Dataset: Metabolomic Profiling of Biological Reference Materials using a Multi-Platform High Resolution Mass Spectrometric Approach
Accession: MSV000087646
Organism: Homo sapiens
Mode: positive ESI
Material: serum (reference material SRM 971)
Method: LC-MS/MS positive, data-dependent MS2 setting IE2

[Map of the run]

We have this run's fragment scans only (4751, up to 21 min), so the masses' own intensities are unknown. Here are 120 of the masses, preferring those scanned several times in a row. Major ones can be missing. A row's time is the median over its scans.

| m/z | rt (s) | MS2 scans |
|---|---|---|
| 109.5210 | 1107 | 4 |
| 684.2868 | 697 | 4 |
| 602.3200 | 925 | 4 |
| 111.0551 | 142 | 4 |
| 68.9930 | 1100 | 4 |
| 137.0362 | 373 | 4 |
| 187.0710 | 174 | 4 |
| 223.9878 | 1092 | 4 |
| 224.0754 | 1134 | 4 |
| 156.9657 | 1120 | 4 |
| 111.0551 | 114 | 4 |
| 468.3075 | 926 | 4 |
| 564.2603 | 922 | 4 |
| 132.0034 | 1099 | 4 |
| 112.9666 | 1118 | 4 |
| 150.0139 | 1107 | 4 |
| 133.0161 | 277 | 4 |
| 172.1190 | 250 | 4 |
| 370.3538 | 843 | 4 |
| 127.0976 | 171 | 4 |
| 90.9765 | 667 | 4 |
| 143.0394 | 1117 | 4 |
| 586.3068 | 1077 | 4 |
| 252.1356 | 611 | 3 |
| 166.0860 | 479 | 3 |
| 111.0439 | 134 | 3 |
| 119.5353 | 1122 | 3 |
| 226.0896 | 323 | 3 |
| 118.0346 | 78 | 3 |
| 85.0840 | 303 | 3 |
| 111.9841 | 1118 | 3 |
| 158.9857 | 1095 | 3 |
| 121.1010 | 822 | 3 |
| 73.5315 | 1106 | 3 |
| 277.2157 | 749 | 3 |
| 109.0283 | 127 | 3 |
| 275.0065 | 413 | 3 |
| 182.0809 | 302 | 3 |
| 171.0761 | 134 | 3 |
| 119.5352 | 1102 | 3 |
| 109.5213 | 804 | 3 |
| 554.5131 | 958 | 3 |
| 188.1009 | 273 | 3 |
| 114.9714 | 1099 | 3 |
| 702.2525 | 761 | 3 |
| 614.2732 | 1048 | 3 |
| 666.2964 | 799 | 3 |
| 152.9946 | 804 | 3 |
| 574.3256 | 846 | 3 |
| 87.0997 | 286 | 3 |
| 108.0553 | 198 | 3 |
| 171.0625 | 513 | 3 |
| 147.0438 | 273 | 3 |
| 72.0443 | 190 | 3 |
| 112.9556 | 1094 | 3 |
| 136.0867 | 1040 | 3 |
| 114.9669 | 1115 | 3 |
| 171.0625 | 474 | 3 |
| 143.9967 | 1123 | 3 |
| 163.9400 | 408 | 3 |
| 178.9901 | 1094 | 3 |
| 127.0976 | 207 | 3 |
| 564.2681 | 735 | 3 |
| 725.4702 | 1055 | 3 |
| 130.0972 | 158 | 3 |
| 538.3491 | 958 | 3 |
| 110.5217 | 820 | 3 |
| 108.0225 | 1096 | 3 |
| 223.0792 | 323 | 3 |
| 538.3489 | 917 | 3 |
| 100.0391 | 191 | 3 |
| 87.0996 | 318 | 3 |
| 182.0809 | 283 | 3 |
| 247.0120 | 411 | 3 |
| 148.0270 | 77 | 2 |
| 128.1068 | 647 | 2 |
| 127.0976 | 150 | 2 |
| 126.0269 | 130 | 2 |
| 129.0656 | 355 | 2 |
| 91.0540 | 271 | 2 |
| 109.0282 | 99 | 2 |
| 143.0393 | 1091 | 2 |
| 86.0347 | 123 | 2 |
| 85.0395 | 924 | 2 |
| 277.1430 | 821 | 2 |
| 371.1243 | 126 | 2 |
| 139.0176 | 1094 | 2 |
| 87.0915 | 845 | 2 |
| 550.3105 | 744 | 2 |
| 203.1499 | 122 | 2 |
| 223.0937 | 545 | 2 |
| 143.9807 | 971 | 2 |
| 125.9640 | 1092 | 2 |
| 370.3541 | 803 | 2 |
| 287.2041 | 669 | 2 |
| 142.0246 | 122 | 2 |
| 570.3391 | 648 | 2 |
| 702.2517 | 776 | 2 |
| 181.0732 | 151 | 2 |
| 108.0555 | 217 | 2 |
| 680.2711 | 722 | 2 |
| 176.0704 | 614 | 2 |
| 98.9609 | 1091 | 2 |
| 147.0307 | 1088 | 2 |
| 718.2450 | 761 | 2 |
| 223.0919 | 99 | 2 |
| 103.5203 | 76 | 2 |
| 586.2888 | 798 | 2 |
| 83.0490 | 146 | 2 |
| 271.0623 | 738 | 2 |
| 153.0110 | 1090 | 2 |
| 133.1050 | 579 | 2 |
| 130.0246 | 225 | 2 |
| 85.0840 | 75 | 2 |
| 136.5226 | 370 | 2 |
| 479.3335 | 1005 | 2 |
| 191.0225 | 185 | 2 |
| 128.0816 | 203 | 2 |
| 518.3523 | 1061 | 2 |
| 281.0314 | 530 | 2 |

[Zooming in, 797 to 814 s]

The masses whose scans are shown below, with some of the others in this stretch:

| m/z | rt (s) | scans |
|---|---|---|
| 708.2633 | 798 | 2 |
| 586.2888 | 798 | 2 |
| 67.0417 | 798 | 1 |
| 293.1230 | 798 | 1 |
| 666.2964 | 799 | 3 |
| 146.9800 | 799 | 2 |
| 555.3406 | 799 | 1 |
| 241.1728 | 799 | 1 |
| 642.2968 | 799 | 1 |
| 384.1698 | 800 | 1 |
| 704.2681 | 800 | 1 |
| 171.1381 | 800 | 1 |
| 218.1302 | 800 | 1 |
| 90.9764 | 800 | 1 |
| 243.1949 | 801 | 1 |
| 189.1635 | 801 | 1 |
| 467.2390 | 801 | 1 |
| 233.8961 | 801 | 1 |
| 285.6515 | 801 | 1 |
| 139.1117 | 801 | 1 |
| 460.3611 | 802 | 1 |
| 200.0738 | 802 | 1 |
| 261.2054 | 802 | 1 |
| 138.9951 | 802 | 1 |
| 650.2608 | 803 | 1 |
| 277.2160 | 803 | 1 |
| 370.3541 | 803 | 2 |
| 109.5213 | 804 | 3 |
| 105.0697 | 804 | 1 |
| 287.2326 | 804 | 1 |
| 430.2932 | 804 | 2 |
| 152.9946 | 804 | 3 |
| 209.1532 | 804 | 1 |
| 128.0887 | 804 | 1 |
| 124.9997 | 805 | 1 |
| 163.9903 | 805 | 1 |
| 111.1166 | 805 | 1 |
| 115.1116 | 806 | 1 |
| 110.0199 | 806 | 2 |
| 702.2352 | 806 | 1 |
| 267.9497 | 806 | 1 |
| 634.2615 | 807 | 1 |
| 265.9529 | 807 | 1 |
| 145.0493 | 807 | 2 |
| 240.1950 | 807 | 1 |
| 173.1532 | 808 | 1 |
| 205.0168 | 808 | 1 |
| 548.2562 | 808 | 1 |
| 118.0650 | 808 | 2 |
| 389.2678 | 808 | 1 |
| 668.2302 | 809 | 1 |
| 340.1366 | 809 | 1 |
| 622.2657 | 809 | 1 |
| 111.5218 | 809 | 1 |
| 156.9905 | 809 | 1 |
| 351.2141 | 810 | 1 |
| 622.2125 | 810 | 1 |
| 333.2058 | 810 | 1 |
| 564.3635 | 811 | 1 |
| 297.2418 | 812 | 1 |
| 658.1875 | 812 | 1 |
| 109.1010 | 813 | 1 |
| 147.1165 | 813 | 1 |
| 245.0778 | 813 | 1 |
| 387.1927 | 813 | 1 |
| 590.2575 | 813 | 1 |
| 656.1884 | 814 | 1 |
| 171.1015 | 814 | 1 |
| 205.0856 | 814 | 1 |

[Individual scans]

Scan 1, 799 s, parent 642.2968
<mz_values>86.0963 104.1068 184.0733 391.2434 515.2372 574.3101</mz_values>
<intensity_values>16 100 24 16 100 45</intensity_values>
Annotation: Small ions: 104.1068 C5H14NO+, 86.0963 C5H12N+. Commonly read as 104.1068 (choline), though other structures fit.

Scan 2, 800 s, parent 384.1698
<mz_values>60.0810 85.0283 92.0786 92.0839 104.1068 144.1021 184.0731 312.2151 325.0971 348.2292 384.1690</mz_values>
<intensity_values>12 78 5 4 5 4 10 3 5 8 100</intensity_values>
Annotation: Small ions: 144.1021 C7H14NO2+, 104.1068 C5H14NO+, 85.0283 C4H5O2+, 60.0810 C3H10N+. Commonly read as 85.0283 (the acylcarnitine marker), though other structures fit.

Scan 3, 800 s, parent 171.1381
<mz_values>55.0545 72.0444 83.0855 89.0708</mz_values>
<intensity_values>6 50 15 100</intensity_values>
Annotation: Likely formula C10H18O2 ([M+H]+, ion C10H19O2+).

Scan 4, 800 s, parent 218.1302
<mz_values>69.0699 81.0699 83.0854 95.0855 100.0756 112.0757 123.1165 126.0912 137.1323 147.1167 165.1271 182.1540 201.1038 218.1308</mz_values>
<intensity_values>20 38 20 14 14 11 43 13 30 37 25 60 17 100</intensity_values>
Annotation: Losses from the precursor: NH3 to 201.1038, HCl to 182.1540. Best ion formula, uncertain: C11H21ClNO+. Confidence 0.64.

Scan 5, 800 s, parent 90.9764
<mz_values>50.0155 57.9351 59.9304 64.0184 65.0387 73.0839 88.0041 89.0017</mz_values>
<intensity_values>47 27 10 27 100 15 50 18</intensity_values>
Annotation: No annotation.

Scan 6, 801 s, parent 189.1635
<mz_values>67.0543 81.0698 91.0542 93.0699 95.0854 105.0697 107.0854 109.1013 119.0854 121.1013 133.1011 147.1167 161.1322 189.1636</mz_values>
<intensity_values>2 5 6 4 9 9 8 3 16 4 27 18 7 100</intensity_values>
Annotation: Composition C14H21+; not identified further. Confidence 1.00.

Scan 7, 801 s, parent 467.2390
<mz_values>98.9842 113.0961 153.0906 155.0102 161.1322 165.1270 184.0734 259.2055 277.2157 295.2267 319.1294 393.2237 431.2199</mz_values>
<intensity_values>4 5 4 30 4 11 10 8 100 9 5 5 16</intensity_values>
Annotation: Small ions: 165.1270 C11H17O+. Formula candidates: C21H40O9P+ 0.69. The first would be C21H39O9P as [M+H]+.

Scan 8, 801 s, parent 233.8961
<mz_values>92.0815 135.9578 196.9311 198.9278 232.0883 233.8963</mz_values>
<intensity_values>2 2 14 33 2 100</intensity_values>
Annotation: Likely inorganic or metal-containing ion. Confidence 0.80.

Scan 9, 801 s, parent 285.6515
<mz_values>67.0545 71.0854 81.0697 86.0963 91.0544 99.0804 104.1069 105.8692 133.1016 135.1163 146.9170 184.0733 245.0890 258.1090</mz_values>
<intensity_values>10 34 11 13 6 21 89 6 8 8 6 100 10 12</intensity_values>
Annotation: Small ions: 81.0697 C6H9+, 71.0854 C5H11+, 67.0545 C5H7+.

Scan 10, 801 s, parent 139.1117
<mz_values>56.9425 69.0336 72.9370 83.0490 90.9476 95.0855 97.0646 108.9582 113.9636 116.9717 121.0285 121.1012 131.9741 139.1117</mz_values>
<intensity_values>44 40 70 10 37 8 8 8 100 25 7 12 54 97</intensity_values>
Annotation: Losses from the precursor: H2O to 121.1012. Best ion formula, uncertain: C9H15O+. Much of the strong signal is not assigned to this ion.

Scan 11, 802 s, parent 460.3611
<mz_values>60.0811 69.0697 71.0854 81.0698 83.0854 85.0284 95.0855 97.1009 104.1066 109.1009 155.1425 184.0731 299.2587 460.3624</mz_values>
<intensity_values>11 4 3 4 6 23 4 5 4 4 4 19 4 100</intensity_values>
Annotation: [M+H]+ of CAR 18:0;O2, C25H49NO6 (rule-based lipid annotation).

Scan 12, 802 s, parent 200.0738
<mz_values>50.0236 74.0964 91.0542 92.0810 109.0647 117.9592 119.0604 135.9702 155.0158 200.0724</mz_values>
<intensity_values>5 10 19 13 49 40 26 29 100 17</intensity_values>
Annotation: Assigned ions: 155.0158 C7H7O2S+, 109.0647 C7H9O+, 91.0542 C7H7+. Composition C9H14NO2S+; not identified further. Confidence 1.00. Likely class: Benzene and substituted derivatives.

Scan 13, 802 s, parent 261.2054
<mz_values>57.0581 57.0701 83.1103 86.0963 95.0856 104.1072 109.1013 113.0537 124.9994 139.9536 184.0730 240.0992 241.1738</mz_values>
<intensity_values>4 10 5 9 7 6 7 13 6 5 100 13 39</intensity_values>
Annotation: Small ions: 86.0963 C5H12N+, 57.0701 C4H9+.

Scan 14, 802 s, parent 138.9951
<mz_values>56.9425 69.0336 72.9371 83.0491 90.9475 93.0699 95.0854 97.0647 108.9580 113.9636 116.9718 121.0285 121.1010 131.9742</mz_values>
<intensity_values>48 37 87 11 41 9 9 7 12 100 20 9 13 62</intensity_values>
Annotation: Likely inorganic or metal-containing ion. Confidence 0.80.

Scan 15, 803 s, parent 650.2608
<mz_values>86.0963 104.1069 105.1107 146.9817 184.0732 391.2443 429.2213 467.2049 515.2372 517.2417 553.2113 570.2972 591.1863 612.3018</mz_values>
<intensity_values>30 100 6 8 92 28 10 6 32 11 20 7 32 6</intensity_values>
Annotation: Losses from the precursor: C3H9N to 591.1863. Small ions: 104.1069 C5H14NO+, 86.0963 C5H12N+. Commonly read as 104.1069 (choline), though other structures fit.

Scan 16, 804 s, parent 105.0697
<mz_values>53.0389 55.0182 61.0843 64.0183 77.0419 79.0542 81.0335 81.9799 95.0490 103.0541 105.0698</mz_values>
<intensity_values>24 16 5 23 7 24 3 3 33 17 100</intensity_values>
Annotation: Composition C8H9+; not identified further.

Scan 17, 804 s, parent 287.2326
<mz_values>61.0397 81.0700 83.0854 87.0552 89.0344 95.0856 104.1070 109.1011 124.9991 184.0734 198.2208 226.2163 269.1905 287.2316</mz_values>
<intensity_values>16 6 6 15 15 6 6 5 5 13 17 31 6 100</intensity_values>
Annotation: Small ions: 104.1070 C5H14NO+, 95.0856 C7H11+, 87.0552 C3H7N2O+, 83.0854 C6H11+, 81.0700 C6H9+. Commonly read as 104.1070 (choline), though other structures fit. Formula candidates: C15H31N2O3+ 0.36.

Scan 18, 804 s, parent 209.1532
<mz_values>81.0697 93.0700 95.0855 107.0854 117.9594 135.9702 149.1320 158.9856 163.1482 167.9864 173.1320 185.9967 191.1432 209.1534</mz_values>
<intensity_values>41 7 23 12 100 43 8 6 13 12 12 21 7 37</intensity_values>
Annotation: Losses from the precursor: 2 H2O to 173.1320, CH2O2 to 163.1482. Composition C13H21O2+; not identified further.

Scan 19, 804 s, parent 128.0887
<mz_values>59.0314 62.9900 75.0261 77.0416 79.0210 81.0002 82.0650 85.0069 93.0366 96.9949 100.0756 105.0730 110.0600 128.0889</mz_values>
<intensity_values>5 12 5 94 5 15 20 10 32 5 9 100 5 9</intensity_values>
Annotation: Unassigned.

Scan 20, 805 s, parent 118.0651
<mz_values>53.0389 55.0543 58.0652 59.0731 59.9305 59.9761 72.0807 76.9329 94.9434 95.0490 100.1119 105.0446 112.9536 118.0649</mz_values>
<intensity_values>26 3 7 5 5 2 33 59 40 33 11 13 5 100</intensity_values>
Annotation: Composition C8H8N+; not identified further.

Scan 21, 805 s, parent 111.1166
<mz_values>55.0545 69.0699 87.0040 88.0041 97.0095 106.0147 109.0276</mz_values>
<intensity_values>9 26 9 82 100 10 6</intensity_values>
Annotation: Losses from the precursor: C3H6 to 69.0699. Composition C8H15+; not identified further. Much of the strong signal is not assigned to this ion.

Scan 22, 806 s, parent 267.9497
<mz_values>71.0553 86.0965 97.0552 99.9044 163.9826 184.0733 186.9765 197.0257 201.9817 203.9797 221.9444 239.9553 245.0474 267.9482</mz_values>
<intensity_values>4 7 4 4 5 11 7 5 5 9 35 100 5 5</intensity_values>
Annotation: Likely inorganic or metal-containing ion. Confidence 0.65.

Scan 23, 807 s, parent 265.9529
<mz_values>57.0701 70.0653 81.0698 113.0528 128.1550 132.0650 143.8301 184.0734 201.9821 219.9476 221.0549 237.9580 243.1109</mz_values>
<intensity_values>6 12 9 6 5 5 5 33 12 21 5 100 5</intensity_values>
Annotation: Losses from the precursor: CO to 237.9580, CH2O2 to 219.9476. Small ions: 57.0701 C4H9+.

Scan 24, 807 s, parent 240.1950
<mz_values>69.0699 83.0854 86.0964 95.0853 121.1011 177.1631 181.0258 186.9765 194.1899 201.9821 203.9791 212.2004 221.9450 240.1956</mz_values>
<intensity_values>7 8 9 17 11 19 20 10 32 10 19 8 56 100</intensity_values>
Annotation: Losses from the precursor: CO to 212.2004, CH2O2 to 194.1899. Composition C14H26NO2+; not identified further. This scan alone may not settle the call. Confidence 0.98.
Chance of each structure:
  0.10 14-amino-14-oxotetradecanoic acid, NC(=O)CCCCCCCCCCCCC(=O)O as [M+H-H2O]+ (in silico)
  0.08 azacyclopentadecane-2,15-dione, O=C1CCCCCCCCCCCCC(=O)N1 as [M+H]+
  0.04 13-cyanotridecanoic acid, N#CCCCCCCCCCCCCC(=O)O as [M+H]+
  0.78 not listed

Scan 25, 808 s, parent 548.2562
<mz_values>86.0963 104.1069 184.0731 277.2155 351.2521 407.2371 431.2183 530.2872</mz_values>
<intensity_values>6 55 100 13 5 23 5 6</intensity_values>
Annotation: Losses from the precursor: C2H8NO4P to 407.2371. Small ions: 104.1069 C5H14NO+, 86.0963 C5H12N+. Commonly read as 104.1069 (choline), though other structures fit.

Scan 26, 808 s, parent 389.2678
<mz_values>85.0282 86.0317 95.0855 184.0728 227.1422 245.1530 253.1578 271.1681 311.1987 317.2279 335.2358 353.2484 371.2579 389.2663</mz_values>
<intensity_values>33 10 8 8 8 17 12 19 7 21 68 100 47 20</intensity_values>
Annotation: Composition C24H37O4+; not identified further. Confidence 1.00. Likely class: Steroids and steroid derivatives.

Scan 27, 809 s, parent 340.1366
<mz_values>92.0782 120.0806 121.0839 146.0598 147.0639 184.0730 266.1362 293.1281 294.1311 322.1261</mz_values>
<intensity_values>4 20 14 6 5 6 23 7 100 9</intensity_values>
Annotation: Losses from the precursor: CH2O2 to 294.1311, C2H2O3 to 266.1362. Best ion formula, uncertain: C19H19N2O4+. What was isolated is the M+1 isotope of that ion.

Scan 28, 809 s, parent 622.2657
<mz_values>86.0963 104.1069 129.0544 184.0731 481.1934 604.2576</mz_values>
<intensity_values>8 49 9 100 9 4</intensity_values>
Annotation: Small ions: 129.0544 C6H9O3+, 104.1069 C5H14NO+, 86.0963 C5H12N+. Commonly read as 104.1069 (choline), though other structures fit. Formula candidates: C25H45NNaO15+ 0.14.

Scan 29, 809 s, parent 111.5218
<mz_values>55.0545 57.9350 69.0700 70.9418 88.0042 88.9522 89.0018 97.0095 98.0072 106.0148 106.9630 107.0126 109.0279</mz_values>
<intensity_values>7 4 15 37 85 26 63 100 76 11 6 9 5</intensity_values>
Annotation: No annotation.

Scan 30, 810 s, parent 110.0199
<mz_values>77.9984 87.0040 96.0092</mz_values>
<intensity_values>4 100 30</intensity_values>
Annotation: Likely inorganic or metal-containing ion. Confidence 0.92.

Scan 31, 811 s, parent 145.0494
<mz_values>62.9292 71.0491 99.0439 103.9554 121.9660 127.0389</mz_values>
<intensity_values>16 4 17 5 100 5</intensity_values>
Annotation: Losses from the precursor: CH2O2 to 99.0439. Composition C6H9O4+; not identified further. Much of the strong signal is not assigned to this ion.

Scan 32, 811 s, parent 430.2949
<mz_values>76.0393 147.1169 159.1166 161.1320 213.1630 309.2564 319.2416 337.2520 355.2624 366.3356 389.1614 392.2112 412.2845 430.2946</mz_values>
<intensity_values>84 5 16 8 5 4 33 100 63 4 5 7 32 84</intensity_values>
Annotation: Composition C26H40NO4+; not identified further. Confidence 1.00. Likely class: Steroids and steroid derivatives.

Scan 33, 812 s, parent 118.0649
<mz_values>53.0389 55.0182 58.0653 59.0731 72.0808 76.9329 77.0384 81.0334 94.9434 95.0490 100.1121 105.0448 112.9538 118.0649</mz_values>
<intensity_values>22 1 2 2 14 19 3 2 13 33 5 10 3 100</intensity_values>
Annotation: Composition C8H8N+; not identified further.

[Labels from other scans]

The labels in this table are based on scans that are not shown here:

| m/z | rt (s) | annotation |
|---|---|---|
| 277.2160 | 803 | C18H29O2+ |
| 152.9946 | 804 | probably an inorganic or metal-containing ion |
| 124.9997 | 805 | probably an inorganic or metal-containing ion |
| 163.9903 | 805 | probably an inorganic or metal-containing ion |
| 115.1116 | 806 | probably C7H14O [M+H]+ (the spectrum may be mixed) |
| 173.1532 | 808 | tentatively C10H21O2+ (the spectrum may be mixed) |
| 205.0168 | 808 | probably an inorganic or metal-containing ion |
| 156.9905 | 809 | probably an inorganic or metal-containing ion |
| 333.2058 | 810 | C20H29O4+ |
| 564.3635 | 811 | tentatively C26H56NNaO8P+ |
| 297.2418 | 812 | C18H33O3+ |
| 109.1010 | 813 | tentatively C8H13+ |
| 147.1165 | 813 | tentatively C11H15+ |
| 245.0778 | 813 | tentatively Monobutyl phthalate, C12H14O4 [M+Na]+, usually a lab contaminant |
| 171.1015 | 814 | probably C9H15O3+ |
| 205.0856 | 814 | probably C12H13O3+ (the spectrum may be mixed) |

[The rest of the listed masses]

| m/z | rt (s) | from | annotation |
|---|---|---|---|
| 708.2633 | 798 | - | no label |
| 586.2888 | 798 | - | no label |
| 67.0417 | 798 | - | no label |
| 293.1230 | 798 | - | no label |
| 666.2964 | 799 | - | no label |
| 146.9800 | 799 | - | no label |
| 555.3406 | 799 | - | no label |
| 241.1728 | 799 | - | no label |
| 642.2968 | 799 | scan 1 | no label |
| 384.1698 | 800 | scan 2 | no label |
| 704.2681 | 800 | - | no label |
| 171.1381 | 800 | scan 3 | probably C10H18O2 [M+H]+ |
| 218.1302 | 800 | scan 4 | tentatively C11H21ClNO+ |
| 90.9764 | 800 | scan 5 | no label |
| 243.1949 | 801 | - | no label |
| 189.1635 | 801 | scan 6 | C14H21+ |
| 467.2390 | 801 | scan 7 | no label |
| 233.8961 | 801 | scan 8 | probably an inorganic or metal-containing ion |
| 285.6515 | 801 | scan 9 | no label |
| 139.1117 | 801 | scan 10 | tentatively C9H15O+ (the spectrum may be mixed) |
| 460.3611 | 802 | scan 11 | CAR 18:0;O2, C25H49NO6 [M+H]+ |
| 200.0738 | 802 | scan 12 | C9H14NO2S+ |
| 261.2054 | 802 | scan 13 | no label |
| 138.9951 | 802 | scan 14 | probably an inorganic or metal-containing ion |
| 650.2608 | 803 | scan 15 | no label |
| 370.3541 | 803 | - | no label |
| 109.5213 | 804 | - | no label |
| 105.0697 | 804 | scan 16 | probably C8H9+ |
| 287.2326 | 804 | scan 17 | no label |
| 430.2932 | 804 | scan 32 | C26H40NO4+ |
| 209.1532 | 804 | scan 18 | probably C13H21O2+ |
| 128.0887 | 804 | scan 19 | no label |
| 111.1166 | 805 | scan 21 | probably C8H15+ (the spectrum may be mixed) |
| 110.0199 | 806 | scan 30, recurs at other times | probably an inorganic or metal-containing ion (perhaps background, or a peak's tail) |
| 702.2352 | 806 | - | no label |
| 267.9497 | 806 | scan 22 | probably an inorganic or metal-containing ion |
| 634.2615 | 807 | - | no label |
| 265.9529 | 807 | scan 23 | no label |
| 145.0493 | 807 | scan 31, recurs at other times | probably C6H9O4+ (the spectrum may be mixed) (perhaps background, or a peak's tail) |
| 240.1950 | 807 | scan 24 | probably C14H26NO2+ |
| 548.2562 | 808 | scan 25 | no label |
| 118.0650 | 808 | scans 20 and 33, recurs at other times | probably C8H8N+ (perhaps background, or a peak's tail) |
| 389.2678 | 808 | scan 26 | C24H37O4+ |
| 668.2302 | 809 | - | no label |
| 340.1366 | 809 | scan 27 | perhaps an isotope peak of C19H19N2O4+ |
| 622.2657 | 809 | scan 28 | no label |
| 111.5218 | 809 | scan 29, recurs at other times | no label (perhaps background, or a peak's tail) |
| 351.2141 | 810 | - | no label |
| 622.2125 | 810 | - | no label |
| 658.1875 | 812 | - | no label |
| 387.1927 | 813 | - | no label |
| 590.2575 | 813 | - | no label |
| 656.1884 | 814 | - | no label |